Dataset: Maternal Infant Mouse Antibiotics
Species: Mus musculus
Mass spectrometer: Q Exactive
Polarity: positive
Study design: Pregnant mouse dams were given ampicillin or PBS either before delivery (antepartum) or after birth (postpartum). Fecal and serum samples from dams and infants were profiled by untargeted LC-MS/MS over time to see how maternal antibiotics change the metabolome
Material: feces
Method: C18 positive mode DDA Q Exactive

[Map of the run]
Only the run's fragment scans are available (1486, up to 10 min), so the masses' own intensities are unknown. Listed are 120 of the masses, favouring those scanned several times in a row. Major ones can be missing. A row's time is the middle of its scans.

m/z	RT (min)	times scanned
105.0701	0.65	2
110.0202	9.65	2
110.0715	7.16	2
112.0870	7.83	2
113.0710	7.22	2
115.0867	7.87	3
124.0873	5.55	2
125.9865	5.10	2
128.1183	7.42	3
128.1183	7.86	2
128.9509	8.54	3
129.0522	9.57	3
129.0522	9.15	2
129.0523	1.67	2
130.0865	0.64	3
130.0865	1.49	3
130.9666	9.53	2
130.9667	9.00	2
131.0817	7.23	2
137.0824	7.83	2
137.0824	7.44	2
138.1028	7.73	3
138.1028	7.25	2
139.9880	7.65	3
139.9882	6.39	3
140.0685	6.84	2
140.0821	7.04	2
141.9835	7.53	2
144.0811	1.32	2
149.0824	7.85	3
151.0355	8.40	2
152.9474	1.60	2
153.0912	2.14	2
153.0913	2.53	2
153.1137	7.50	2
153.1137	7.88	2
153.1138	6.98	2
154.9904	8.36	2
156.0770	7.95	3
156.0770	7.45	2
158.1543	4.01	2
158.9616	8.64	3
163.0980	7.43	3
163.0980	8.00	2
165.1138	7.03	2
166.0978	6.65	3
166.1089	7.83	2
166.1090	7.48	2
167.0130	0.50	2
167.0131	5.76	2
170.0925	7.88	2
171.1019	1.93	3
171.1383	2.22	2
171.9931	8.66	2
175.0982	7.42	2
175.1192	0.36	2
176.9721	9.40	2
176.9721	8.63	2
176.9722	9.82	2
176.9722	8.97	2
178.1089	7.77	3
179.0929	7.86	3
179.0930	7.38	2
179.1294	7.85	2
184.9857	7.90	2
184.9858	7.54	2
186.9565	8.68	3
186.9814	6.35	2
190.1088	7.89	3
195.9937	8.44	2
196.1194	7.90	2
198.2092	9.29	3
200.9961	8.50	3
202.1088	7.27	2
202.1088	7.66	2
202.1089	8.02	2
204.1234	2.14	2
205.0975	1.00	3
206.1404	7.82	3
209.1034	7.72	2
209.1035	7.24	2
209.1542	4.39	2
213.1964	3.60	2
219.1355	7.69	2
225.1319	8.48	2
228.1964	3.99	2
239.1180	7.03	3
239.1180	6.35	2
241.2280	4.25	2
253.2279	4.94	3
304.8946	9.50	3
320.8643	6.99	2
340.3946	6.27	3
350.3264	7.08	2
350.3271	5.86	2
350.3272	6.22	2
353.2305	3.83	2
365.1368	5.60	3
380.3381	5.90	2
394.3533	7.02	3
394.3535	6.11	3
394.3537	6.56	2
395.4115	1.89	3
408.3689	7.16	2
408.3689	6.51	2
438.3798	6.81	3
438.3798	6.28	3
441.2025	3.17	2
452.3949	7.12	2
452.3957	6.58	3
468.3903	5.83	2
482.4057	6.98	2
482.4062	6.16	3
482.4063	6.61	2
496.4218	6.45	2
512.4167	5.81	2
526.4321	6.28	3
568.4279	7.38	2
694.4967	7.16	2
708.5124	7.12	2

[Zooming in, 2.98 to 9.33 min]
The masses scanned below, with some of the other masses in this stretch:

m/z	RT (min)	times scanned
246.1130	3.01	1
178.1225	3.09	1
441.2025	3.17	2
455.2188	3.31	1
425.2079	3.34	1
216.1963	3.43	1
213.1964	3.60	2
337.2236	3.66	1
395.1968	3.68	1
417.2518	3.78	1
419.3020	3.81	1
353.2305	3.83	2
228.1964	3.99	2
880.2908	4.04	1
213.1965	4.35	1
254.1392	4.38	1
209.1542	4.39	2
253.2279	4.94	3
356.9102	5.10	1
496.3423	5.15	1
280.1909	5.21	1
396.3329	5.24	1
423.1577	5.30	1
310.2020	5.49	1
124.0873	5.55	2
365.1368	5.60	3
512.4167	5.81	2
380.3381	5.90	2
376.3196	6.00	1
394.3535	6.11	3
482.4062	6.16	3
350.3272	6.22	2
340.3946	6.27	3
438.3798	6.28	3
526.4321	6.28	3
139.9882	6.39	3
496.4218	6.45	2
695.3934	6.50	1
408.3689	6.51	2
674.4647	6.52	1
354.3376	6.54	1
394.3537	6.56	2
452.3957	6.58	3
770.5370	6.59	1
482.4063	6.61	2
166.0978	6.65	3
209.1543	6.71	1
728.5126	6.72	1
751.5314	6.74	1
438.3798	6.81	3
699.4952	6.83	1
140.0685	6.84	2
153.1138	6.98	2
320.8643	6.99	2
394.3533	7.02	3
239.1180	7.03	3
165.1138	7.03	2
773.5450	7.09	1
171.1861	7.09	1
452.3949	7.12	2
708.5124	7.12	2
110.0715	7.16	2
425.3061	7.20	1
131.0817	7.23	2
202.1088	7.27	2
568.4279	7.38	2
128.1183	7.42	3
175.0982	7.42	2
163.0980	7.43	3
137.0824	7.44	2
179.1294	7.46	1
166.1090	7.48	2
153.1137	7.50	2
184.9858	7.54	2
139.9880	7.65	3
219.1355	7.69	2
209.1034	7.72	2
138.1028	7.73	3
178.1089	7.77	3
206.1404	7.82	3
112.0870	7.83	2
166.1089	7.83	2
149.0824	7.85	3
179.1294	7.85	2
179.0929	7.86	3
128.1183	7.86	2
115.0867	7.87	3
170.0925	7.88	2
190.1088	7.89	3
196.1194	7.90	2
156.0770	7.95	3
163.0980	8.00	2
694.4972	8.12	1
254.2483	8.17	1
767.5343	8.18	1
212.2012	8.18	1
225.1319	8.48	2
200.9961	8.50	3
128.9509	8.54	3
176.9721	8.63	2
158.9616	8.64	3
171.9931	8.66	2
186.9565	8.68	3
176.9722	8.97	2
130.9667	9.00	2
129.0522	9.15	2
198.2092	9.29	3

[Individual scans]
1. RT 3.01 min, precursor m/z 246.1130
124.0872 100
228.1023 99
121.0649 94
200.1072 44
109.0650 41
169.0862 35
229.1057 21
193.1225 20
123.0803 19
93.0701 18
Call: The ion is C14H16NO3+. Confidence 0.94.
Annotated peaks:
- 228.1023 = C14H14NO2+ loss of H2O
- 200.1072 = C13H14NO+ loss of CH2O2
- 169.0862 = C9H13O3+ loss of C5H3N
- 123.0803 = C8H11O+
- 121.0649 = C8H9O+
- 109.0650 = C7H9O+
- 93.0701 = C7H9+

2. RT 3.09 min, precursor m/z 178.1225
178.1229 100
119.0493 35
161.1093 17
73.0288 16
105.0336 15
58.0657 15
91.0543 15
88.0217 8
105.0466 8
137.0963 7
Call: [M]+ of C11H16NO; best candidate, uncertain: trimethyl(phenacyl)azanium, C[N+](C)(C)CC(=O)c1ccccc1. Confidence 0.52.
Structure candidates for C11H16NO [M]+, most likely first:
- trimethyl(phenacyl)azanium, C[N+](C)(C)CC(=O)c1ccccc1: 52%
- not listed: 48%
Annotated peaks:
- 178.1229 = precursor
- 137.0963 = C9H13O+ loss of C2H3N
- 119.0493 = C8H7O+ loss of C3H9N
- 105.0336 = C7H5O+ loss of C4H11N
- 91.0543 = C7H7+ loss of C4H9NO
- 58.0657 = C3H8N+

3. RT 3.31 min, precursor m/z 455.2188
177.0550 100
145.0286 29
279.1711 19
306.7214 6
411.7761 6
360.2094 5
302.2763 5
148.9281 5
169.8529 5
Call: C25H31N2O6+; most likely C25H30N2O6 as [M+H]+. No structure assigned. Confidence 0.97. Class: Cinnamic acids and derivatives.
Structure candidates for C25H30N2O6 [M+H]+, most likely first:
- COc1cc(C=CC(=O)NCCCCCNC(=O)C=Cc2ccc(O)c(OC)c2)ccc1O (in silico): 21%
- not listed: 79%
Annotated peaks:
- 279.1711 = C15H23N2O3+
- 177.0550 = C10H9O3+
- 145.0286 = C9H5O2+

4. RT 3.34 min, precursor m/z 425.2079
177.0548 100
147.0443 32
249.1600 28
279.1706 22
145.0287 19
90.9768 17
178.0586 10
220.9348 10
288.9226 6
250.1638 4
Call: C24H29N2O5+; most likely C24H28N2O5 as [M+H]+. No structure assigned. Confidence 0.97. Class: Cinnamic acids and derivatives.
Structure candidates for C24H28N2O5 [M+H]+, most likely first:
- COc1cc(C=CC(=O)NCCCCCNC(=O)C=Cc2ccc(O)cc2)ccc1O (in silico): 22%
- not listed: 78%
Annotated peaks:
- 279.1706 = C15H23N2O3+
- 249.1600 = C14H21N2O2+
- 177.0548 = C10H9O3+
- 147.0443 = C9H7O2+
- 145.0287 = C9H5O2+

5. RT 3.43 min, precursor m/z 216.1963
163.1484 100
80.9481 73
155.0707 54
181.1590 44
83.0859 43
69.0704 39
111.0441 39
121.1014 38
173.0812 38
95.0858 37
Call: C12H26NO2+; most likely C12H22O2 as [M+NH4]+. No structure assigned. Confidence 0.93.
Annotated peaks:
- 181.1590 = C12H21O+ loss of H2O + NH3
- 163.1484 = C12H19+ loss of 2 H2O + NH3
- 121.1014 = C9H13+
- 95.0858 = C7H11+
- 83.0859 = C6H11+
- 69.0704 = C5H9+

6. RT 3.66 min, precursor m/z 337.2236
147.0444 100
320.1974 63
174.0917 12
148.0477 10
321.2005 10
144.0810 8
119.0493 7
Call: Neutral losses: NH3 to 320.1974. By mass alone: 144.0810 C10H10N+.

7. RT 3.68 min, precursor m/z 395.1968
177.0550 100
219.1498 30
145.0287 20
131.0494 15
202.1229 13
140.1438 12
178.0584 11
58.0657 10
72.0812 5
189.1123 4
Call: C23H27N2O4+; most likely C23H26N2O4 as [M+H]+. No structure assigned. Confidence 0.97. Class: Cinnamic acids and derivatives.
Structure candidates for C23H26N2O4 [M+H]+, most likely first:
- COc1cc(C=CC(=O)N(CCCCN)C(=O)C=Cc2ccccc2)ccc1O (in silico): 9%
- COc1cc(C=CC(O)=NCCCCNC(=O)C=Cc2ccccc2)ccc1O (in silico): 5%
- not listed: 86%
Annotated peaks:
- 219.1498 = C13H19N2O+
- 202.1229 = C13H16NO+
- 189.1123 = C9H17O4+
- 177.0550 = C10H9O3+
- 145.0287 = C9H5O2+
- 140.1438 = C9H18N+
- 131.0494 = C9H7O+
- 72.0812 = C4H10N+
- 58.0657 = C3H8N+

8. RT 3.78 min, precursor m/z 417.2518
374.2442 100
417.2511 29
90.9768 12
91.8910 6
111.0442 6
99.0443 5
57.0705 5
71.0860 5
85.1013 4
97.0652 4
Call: Best ion formula, uncertain: C22H38KN2O3+. This ion alone may not settle the call.

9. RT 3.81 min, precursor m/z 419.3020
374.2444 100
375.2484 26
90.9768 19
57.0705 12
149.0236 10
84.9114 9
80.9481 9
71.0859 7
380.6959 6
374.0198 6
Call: Formula candidates: C23H39N4O3+, score 0.16. Neutral losses: C2H7N to 374.2444. By mass alone: 71.0859 C5H11+, 57.0705 C4H9+.

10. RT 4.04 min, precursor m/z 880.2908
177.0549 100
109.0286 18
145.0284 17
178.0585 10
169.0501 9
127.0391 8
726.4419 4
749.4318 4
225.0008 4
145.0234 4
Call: Tentatively COc1cc(C=CC(=O)OCC2OC(COC(C)=O)(OC3OC(COC(C)=O)C(O)C(OC(C)=O)C3OC(C)=O)C(OC(=O)C=Cc3ccc(O)c(OC)c3)C2O)ccc1O or a related isomer (C40H46O21, [M+NH4]+). Confidence 0.51. Class: Carboxylic acids and derivatives. A better scan would help confirm this.
Annotated peaks:
- 177.0549 = C10H9O3+
- 169.0501 = C8H9O4+
- 145.0284 = C9H5O2+
- 127.0391 = C6H7O3+
- 109.0286 = C6H5O2+

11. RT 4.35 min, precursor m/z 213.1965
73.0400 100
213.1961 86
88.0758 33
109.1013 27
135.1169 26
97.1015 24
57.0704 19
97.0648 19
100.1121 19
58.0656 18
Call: C12H25N2O+; most likely C12H24N2O as [M+H]+. No structure assigned. Confidence 0.75.
Structure candidates for C12H24N2O [M+H]+, most likely first:
- 4,4-ditert-butyl-1,3-diazinan-2-one, CC(C)(C)C1(C(C)(C)C)CCNC(=O)N1: 13%
- 2,2-dibutyl-4-methyl-1-nitrosoazetidine, CCCCC1(CCCC)CC(C)N1N=O: 3%
- not listed: 84%
Annotated peaks:
- 213.1961 = precursor
- 135.1169 = C10H15+
- 109.1013 = C8H13+
- 100.1121 = C6H14N+
- 97.1015 = C7H13+
- 97.0648 = C6H9O+
- 88.0758 = C4H10NO+
- 73.0400 = C2H5N2O+
- 58.0656 = C3H8N+
- 57.0704 = C4H9+

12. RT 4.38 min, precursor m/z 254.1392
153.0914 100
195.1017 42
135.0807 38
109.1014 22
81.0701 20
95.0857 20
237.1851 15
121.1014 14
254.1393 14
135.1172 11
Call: C13H20NO4+; most likely C13H16O4 as [M+NH4]+. No structure assigned. Confidence 0.95. Class: Phenol esters.
Annotated peaks:
- 254.1393 = precursor
- 195.1017 = C11H15O3+ loss of C2H5NO
- 153.0914 = C9H13O2+
- 135.1172 = C10H15+
- 135.0807 = C9H11O+
- 121.1014 = C9H13+
- 109.1014 = C8H13+
- 95.0857 = C7H11+
- 81.0701 = C6H9+

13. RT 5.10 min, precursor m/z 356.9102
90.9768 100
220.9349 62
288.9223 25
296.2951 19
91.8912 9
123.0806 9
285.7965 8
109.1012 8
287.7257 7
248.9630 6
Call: By mass alone: 123.0806 C8H11O+, 109.1012 C8H13+.

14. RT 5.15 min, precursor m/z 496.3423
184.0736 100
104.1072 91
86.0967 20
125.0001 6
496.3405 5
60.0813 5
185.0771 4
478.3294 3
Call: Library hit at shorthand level: LPC 16:0 | C24H51NO7P | [M]+. Compound class: lysophosphatidylcholine.
Annotated peaks:
- 496.3405 = precursor
- 478.3294 = C24H49NO6P+ loss of H2O
- 184.0736 = C5H15NO4P+
- 125.0001 = C2H6O4P+
- 104.1072 = C5H14NO+
- 86.0967 = C5H12N+
- 60.0813 = C3H10N+

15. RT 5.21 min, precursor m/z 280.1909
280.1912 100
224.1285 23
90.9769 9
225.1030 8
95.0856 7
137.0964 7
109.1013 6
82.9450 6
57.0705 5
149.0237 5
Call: Best ion formula, uncertain: C16H26NO3+. Confidence 0.71.
Annotated peaks:
- 280.1912 = precursor
- 224.1285 = C12H18NO3+ loss of C4H8
- 149.0237 = C8H5O3+
- 137.0964 = C9H13O+
- 109.1013 = C8H13+
- 95.0856 = C7H11+
- 57.0705 = C4H9+

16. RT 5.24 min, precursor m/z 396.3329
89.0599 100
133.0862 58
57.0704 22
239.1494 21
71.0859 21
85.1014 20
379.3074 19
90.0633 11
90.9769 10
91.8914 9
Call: C20H46NO6+; most likely C20H42O6 as [M+NH4]+. No structure assigned. Confidence 0.95. Class: Organooxygen compounds.
Structure candidates for C20H42O6 [M+NH4]+, most likely first:
- 2-[2-[2-[2-(2-decoxyethoxy)ethoxy]ethoxy]ethoxy]ethanol, CCCCCCCCCCOCCOCCOCCOCCOCCO: 52%
- CCCCC(C)CCCCOCCOCCOCCOCCOCCO: 6%
- CCCCCCC(C)CCOCCOCCOCCOCCOCCO: 5%
- CC(C)CCCCCCCOCCOCCOCCOCCOCCO: 4%
- CCCCCC(C)CCCOCCOCCOCCOCCOCCO: 4%
- not listed: 29%
Annotated peaks:
- 239.1494 = C10H23O6+
- 133.0862 = C6H13O3+
- 89.0599 = C4H9O2+
- 85.1014 = C6H13+
- 71.0859 = C5H11+
- 57.0704 = C4H9+

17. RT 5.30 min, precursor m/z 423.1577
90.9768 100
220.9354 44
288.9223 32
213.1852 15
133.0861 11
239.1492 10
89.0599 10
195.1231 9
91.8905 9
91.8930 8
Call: Best ion formula, uncertain: C23H28KO5+. This ion alone may not settle the call. Some main peaks are unassigned, so the spectrum may be mixed.

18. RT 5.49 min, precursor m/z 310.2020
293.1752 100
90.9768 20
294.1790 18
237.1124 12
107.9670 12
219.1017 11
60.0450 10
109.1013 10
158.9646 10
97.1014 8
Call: C17H28NO4+; most likely C17H27NO4 as [M+H]+. No structure assigned. Confidence 0.83.
Annotated peaks:
- 293.1752 = C17H25O4+ loss of NH3
- 237.1124 = C13H17O4+ loss of C4H11N
- 109.1013 = C8H13+
- 97.1014 = C7H13+
- 60.0450 = C2H6NO+

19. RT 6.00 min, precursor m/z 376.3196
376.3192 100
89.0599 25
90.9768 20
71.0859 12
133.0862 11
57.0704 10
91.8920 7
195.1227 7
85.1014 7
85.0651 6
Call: By mass alone: 133.0862 C6H13O3+, 89.0599 C4H9O2+, 85.1014 C6H13+, 85.0651 C5H9O+, 71.0859 C5H11+, 57.0704 C4H9+. Possible markers: 133.0862 (polyethylene glycol unit), 89.0599 (polyethylene glycol unit).

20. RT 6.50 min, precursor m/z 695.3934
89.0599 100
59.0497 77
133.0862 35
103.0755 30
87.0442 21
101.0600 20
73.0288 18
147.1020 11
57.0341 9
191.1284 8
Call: [M+K]+ of C39H60O8; best candidate, uncertain: CC(C)(C)c1cc(CCC(=O)OCC(CO)(CO)COC(=O)CCc2cc(C(C)(C)C)c(O)c(C(C)(C)C)c2)cc(C(C)(C)C)c1O. Confidence 0.64. Class: Benzene and substituted derivatives. This ion alone may not settle the call.
Annotated peaks:
- 191.1284 = C9H19O4+
- 147.1020 = C7H15O3+
- 103.0755 = C5H11O2+
- 101.0600 = C5H9O2+
- 87.0442 = C4H7O2+
- 73.0288 = C3H5O2+
- 59.0497 = C3H7O+
- 57.0341 = C3H5O+

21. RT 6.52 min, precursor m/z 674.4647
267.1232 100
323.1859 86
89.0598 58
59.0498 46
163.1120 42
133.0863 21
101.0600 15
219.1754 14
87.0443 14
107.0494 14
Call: Comes out with scan 20, and the two masses fit one molecule, C39H60O8, as [M+K]+ there and [M+NH4]+ here. That would make the ion C39H64NO8+.
Structure candidates for C39H60O8 [M+NH4]+, most likely first:
- CC(C)(C)c1cc(CCC(=O)OCC(CO)(CO)COC(=O)CCc2cc(C(C)(C)C)c(O)c(C(C)(C)C)c2)cc(C(C)(C)C)c1O: 59%
- not listed: 41%
Annotated peaks:
- 323.1859 = C18H27O5+
- 267.1232 = C14H19O5+
- 219.1754 = C15H23O+
- 163.1120 = C11H15O+
- 107.0494 = C7H7O+
- 101.0600 = C5H9O2+
- 87.0443 = C4H7O2+
- 59.0498 = C3H7O+

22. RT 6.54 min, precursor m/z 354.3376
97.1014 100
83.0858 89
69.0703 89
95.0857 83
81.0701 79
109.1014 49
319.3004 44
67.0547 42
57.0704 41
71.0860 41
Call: The ion is C22H44NO2+. Confidence 1.00.
Annotated peaks:
- 319.3004 = C22H39O+ loss of H2O + NH3
- 109.1014 = C8H13+
- 97.1014 = C7H13+
- 95.0857 = C7H11+
- 83.0858 = C6H11+
- 81.0701 = C6H9+
- 71.0860 = C5H11+
- 69.0703 = C5H9+
- 67.0547 = C5H7+
- 57.0704 = C4H9+

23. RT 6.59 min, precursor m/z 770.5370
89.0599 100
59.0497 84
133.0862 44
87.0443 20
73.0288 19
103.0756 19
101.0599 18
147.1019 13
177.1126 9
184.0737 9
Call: By mass alone: 147.1019 C7H15O3+, 133.0862 C6H13O3+, 103.0756 C5H11O2+, 101.0599 C5H9O2+, 89.0599 C4H9O2+, 87.0443 C4H7O2+, 73.0288 C3H5O2+, 59.0497 C3H7O+. Possible markers: 133.0862 (polyethylene glycol unit), 89.0599 (polyethylene glycol unit).

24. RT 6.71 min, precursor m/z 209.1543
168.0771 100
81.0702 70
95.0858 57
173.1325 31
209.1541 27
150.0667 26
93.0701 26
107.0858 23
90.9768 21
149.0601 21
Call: The ion is C13H21O2+. Confidence 1.00.
Annotated peaks:
- 209.1541 = precursor
- 173.1325 = C13H17+ loss of 2 H2O
- 107.0858 = C8H11+
- 95.0858 = C7H11+
- 93.0701 = C7H9+
- 81.0702 = C6H9+

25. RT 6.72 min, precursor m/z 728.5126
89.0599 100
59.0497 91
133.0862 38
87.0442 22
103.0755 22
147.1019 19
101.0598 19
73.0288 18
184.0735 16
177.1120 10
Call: By mass alone: 147.1019 C7H15O3+, 133.0862 C6H13O3+, 103.0755 C5H11O2+, 101.0598 C5H9O2+, 89.0599 C4H9O2+, 87.0442 C4H7O2+, 73.0288 C3H5O2+, 59.0497 C3H7O+. Possible markers: 133.0862 (polyethylene glycol unit), 89.0599 (polyethylene glycol unit).

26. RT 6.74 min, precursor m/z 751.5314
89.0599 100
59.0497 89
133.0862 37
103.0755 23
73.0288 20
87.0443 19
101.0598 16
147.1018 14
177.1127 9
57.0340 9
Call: By mass alone: 147.1018 C7H15O3+, 133.0862 C6H13O3+, 103.0755 C5H11O2+, 101.0598 C5H9O2+, 89.0599 C4H9O2+, 87.0443 C4H7O2+, 73.0288 C3H5O2+, 59.0497 C3H7O+, 57.0340 C3H5O+. Possible markers: 133.0862 (polyethylene glycol unit), 89.0599 (polyethylene glycol unit).

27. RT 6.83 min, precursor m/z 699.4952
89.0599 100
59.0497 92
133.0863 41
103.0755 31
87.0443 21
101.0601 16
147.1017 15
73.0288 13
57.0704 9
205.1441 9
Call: Best ion formula, uncertain: C39H72O8P+. The call may need more than this one scan. Confidence 0.54.
Annotated peaks:
- 205.1441 = C10H21O4+
- 147.1017 = C7H15O3+
- 103.0755 = C5H11O2+
- 101.0601 = C5H9O2+
- 87.0443 = C4H7O2+
- 73.0288 = C3H5O2+
- 59.0497 = C3H7O+
- 57.0704 = C4H9+

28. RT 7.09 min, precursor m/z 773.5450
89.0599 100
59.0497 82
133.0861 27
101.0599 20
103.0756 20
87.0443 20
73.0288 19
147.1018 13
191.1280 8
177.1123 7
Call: By mass alone: 147.1018 C7H15O3+, 133.0861 C6H13O3+, 103.0756 C5H11O2+, 101.0599 C5H9O2+, 89.0599 C4H9O2+, 87.0443 C4H7O2+, 73.0288 C3H5O2+, 59.0497 C3H7O+. Possible markers: 133.0861 (polyethylene glycol unit), 89.0599 (polyethylene glycol unit).

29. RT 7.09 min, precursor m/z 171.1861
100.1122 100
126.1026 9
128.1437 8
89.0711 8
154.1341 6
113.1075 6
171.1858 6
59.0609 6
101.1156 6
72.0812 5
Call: C10H23N2+; most likely C10H22N2 as [M+H]+. No structure assigned. Confidence 0.86.
Annotated peaks:
- 171.1858 = precursor
- 128.1437 = C8H18N+ loss of C2H5N
- 113.1075 = C6H13N2+ loss of C4H10
- 100.1122 = C6H14N+ loss of C4H9N
- 72.0812 = C4H10N+ loss of C6H13N
- 59.0609 = C2H7N2+

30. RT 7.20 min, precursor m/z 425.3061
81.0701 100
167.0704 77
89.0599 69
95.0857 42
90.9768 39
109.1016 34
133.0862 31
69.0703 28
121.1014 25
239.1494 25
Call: C28H41O3+; most likely C28H40O3 as [M+H]+. No structure assigned. Confidence 0.88.
Structure candidates for C28H40O3 [M+H]+, most likely first:
- COC1=CC(=O)C(C)=C(CC=C(C)CCC=C(C)CCC=C(C)CCC=C(C)C)C1=O: 24%
- CC(C)=CCCC(C)=CCCC(C)=CCCC1(C)COc2c(cc(O)c(C)c2C)C1=O: 21%
- CC(C)=CCCC(C)=CCCC(C)=CCCC1(C)CCc2cc(O)c(C=O)c(C)c2O1: 5%
- CC(C)=CCCC(C)=CCCC(C)=CCCC1(C)CC(=O)c2cc(O)c(C)c(C)c2O1: 4%
- not listed: 46%
Annotated peaks:
- 167.0704 = C9H11O3+
- 121.1014 = C9H13+
- 109.1016 = C8H13+
- 95.0857 = C7H11+
- 81.0701 = C6H9+
- 69.0703 = C5H9+

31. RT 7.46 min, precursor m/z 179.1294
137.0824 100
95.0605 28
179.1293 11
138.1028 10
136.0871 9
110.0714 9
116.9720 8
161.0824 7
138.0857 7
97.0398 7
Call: The ion is C9H15N4+. Confidence 1.00.
Annotated peaks:
- 179.1293 = precursor
- 138.1028 = C7H12N3+ loss of C2H3N
- 137.0824 = C6H9N4+ loss of C3H6
- 136.0871 = C7H10N3+ loss of C2H5N
- 110.0714 = C5H8N3+ loss of C4H7N
- 95.0605 = C5H7N2+ loss of C4H8N2

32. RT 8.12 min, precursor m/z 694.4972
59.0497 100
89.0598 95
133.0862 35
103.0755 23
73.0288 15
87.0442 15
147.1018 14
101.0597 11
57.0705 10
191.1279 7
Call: By mass alone: 147.1018 C7H15O3+, 133.0862 C6H13O3+, 103.0755 C5H11O2+, 101.0597 C5H9O2+, 89.0598 C4H9O2+, 87.0442 C4H7O2+, 73.0288 C3H5O2+, 59.0497 C3H7O+, 57.0705 C4H9+. Possible markers: 133.0862 (polyethylene glycol unit), 89.0598 (polyethylene glycol unit).

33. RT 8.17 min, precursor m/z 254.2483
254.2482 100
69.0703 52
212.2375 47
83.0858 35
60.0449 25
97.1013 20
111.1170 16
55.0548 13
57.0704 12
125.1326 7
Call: C16H32NO+; most likely C16H31NO as [M+H]+. No structure assigned. Confidence 0.81.
Annotated peaks:
- 254.2482 = precursor
- 212.2375 = C14H30N+ loss of C2H2O
- 125.1326 = C9H17+
- 111.1170 = C8H15+
- 97.1013 = C7H13+
- 83.0858 = C6H11+
- 69.0703 = C5H9+
- 60.0449 = C2H6NO+
- 57.0704 = C4H9+
- 55.0548 = C4H7+

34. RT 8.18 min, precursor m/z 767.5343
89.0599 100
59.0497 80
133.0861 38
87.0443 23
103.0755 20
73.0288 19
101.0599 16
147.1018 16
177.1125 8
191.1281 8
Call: By mass alone: 147.1018 C7H15O3+, 133.0861 C6H13O3+, 103.0755 C5H11O2+, 101.0599 C5H9O2+, 89.0599 C4H9O2+, 87.0443 C4H7O2+, 73.0288 C3H5O2+, 59.0497 C3H7O+. Possible markers: 133.0861 (polyethylene glycol unit), 89.0599 (polyethylene glycol unit).

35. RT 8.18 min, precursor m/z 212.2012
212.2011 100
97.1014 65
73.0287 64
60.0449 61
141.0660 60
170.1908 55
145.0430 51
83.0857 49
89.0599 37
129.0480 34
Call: The ion is C13H26NO+. Confidence 0.93.
Annotated peaks:
- 212.2011 = precursor
- 170.1908 = C11H24N+ loss of C2H2O
- 97.1014 = C7H13+
- 83.0857 = C6H11+
- 60.0449 = C2H6NO+

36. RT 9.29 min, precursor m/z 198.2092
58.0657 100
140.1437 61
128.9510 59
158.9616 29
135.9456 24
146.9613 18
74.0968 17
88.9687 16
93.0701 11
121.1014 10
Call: By mass alone: 140.1437 C9H18N+.

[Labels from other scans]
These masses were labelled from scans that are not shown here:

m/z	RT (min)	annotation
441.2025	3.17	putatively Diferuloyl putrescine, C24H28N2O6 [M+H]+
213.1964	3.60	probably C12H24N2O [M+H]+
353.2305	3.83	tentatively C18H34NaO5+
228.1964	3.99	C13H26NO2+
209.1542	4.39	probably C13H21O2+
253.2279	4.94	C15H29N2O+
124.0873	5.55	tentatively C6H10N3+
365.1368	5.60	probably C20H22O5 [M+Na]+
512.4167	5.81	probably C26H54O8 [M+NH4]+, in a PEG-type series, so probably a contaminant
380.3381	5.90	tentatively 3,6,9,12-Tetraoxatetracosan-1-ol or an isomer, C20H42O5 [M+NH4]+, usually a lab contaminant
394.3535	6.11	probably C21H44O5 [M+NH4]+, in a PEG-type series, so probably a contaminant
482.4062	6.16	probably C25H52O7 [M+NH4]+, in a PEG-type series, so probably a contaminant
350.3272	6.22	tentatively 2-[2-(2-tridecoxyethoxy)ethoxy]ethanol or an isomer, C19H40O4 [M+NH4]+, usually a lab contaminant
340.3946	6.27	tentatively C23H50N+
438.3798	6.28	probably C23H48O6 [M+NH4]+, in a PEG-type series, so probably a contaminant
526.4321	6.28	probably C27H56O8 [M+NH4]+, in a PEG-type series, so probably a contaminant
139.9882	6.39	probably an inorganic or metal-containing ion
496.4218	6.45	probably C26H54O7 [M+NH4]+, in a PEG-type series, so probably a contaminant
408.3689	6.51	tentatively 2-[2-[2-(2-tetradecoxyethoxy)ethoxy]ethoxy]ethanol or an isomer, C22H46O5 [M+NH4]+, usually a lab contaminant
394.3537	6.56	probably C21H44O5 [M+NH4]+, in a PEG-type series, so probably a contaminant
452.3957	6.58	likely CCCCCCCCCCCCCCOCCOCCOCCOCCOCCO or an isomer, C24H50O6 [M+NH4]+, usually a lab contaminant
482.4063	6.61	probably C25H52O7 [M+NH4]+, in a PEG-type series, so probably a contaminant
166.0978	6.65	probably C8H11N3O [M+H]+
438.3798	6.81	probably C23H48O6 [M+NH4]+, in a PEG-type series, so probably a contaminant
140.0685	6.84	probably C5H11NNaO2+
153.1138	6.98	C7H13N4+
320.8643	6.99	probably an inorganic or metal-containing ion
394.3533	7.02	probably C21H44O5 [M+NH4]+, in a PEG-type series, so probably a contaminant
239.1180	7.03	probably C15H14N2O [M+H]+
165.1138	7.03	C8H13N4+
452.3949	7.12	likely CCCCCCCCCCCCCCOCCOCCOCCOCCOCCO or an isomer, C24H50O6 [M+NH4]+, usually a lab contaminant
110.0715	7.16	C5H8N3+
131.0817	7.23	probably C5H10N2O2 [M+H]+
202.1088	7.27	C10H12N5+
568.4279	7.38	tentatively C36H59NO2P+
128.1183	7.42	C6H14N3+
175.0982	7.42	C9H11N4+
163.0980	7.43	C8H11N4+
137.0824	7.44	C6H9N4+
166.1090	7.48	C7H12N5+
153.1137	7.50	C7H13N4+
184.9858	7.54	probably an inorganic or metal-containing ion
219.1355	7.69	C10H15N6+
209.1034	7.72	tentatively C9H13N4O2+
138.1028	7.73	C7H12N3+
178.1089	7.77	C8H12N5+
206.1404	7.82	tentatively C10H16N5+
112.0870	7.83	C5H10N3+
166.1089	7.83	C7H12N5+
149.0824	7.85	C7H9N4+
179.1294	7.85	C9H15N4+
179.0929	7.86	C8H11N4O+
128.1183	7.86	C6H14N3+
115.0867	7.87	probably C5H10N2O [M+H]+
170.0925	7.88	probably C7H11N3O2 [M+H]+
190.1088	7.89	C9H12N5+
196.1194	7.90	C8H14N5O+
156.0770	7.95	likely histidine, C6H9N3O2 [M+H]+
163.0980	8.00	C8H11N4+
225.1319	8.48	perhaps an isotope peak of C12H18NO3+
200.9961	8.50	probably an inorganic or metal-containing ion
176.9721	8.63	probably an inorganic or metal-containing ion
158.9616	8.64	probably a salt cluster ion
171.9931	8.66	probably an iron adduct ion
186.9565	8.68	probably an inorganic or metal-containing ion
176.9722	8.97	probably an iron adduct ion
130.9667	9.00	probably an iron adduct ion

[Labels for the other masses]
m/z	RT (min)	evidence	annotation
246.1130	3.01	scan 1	C14H16NO3+
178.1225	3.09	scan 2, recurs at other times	tentatively trimethyl(phenacyl)azanium, C11H16NO [M]+ (perhaps background, or a peak's tail)
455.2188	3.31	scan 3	probably C25H30N2O6 [M+H]+
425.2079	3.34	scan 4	probably C24H28N2O5 [M+H]+
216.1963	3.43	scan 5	probably C12H22O2 [M+NH4]+
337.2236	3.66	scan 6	unknown
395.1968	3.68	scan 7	probably C23H26N2O4 [M+H]+
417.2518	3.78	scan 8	tentatively C22H38KN2O3+
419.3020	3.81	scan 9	unknown
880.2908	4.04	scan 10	tentatively COc1cc(C=CC(=O)OCC2OC(COC(C)=O)(OC3OC(COC(C)=O)C(O)C(OC(C)=O)C3OC(C)=O)C(OC(=O)C=Cc3ccc(O)c(OC)c3)C2O)ccc1O or an isomer, C40H46O21 [M+NH4]+
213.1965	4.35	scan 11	probably C12H24N2O [M+H]+
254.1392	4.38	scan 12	probably C13H16O4 [M+NH4]+
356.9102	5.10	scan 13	unknown
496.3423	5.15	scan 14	putatively LPC 16:0, C24H51NO7P [M]+
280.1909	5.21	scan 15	tentatively C16H26NO3+
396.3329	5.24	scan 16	probably C20H42O6 [M+NH4]+
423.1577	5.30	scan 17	tentatively C23H28KO5+ (the spectrum may be mixed)
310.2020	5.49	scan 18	probably C17H27NO4 [M+H]+
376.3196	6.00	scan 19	unknown
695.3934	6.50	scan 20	tentatively CC(C)(C)c1cc(CCC(=O)OCC(CO)(CO)COC(=O)CCc2cc(C(C)(C)C)c(O)c(C(C)(C)C)c2)cc(C(C)(C)C)c1O, C39H60O8 [M+K]+, usually a lab contaminant
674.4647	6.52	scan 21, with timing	probably [M+NH4]+ of the molecule that gives 695.3934 (C39H60O8), usually a lab contaminant
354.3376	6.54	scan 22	C22H44NO2+
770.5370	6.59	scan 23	unknown
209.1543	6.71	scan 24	C13H21O2+
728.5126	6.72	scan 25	unknown
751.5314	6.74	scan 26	unknown
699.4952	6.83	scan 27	tentatively C39H72O8P+
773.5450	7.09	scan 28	unknown
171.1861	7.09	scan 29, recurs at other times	probably C10H22N2 [M+H]+ (perhaps background, or a peak's tail)
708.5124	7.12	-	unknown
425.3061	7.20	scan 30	probably C28H40O3 [M+H]+
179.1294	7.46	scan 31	C9H15N4+
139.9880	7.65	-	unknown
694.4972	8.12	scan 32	unknown
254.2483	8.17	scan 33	probably C16H31NO [M+H]+
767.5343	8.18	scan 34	unknown
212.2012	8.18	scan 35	C13H26NO+
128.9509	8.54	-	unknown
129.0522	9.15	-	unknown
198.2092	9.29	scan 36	unknown

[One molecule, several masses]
- At 6.50 min, 2 masses probably come from one molecule, tentatively CC(C)(C)c1cc(CCC(=O)OCC(CO)(CO)COC(=O)CCc2cc(C(C)(C)C)c(O)c(C(C)(C)C)c2)cc(C(C)(C)C)c1O (C39H60O8), usually a lab contaminant: 695.3934 [M+K]+ and 674.4647 [M+NH4]+.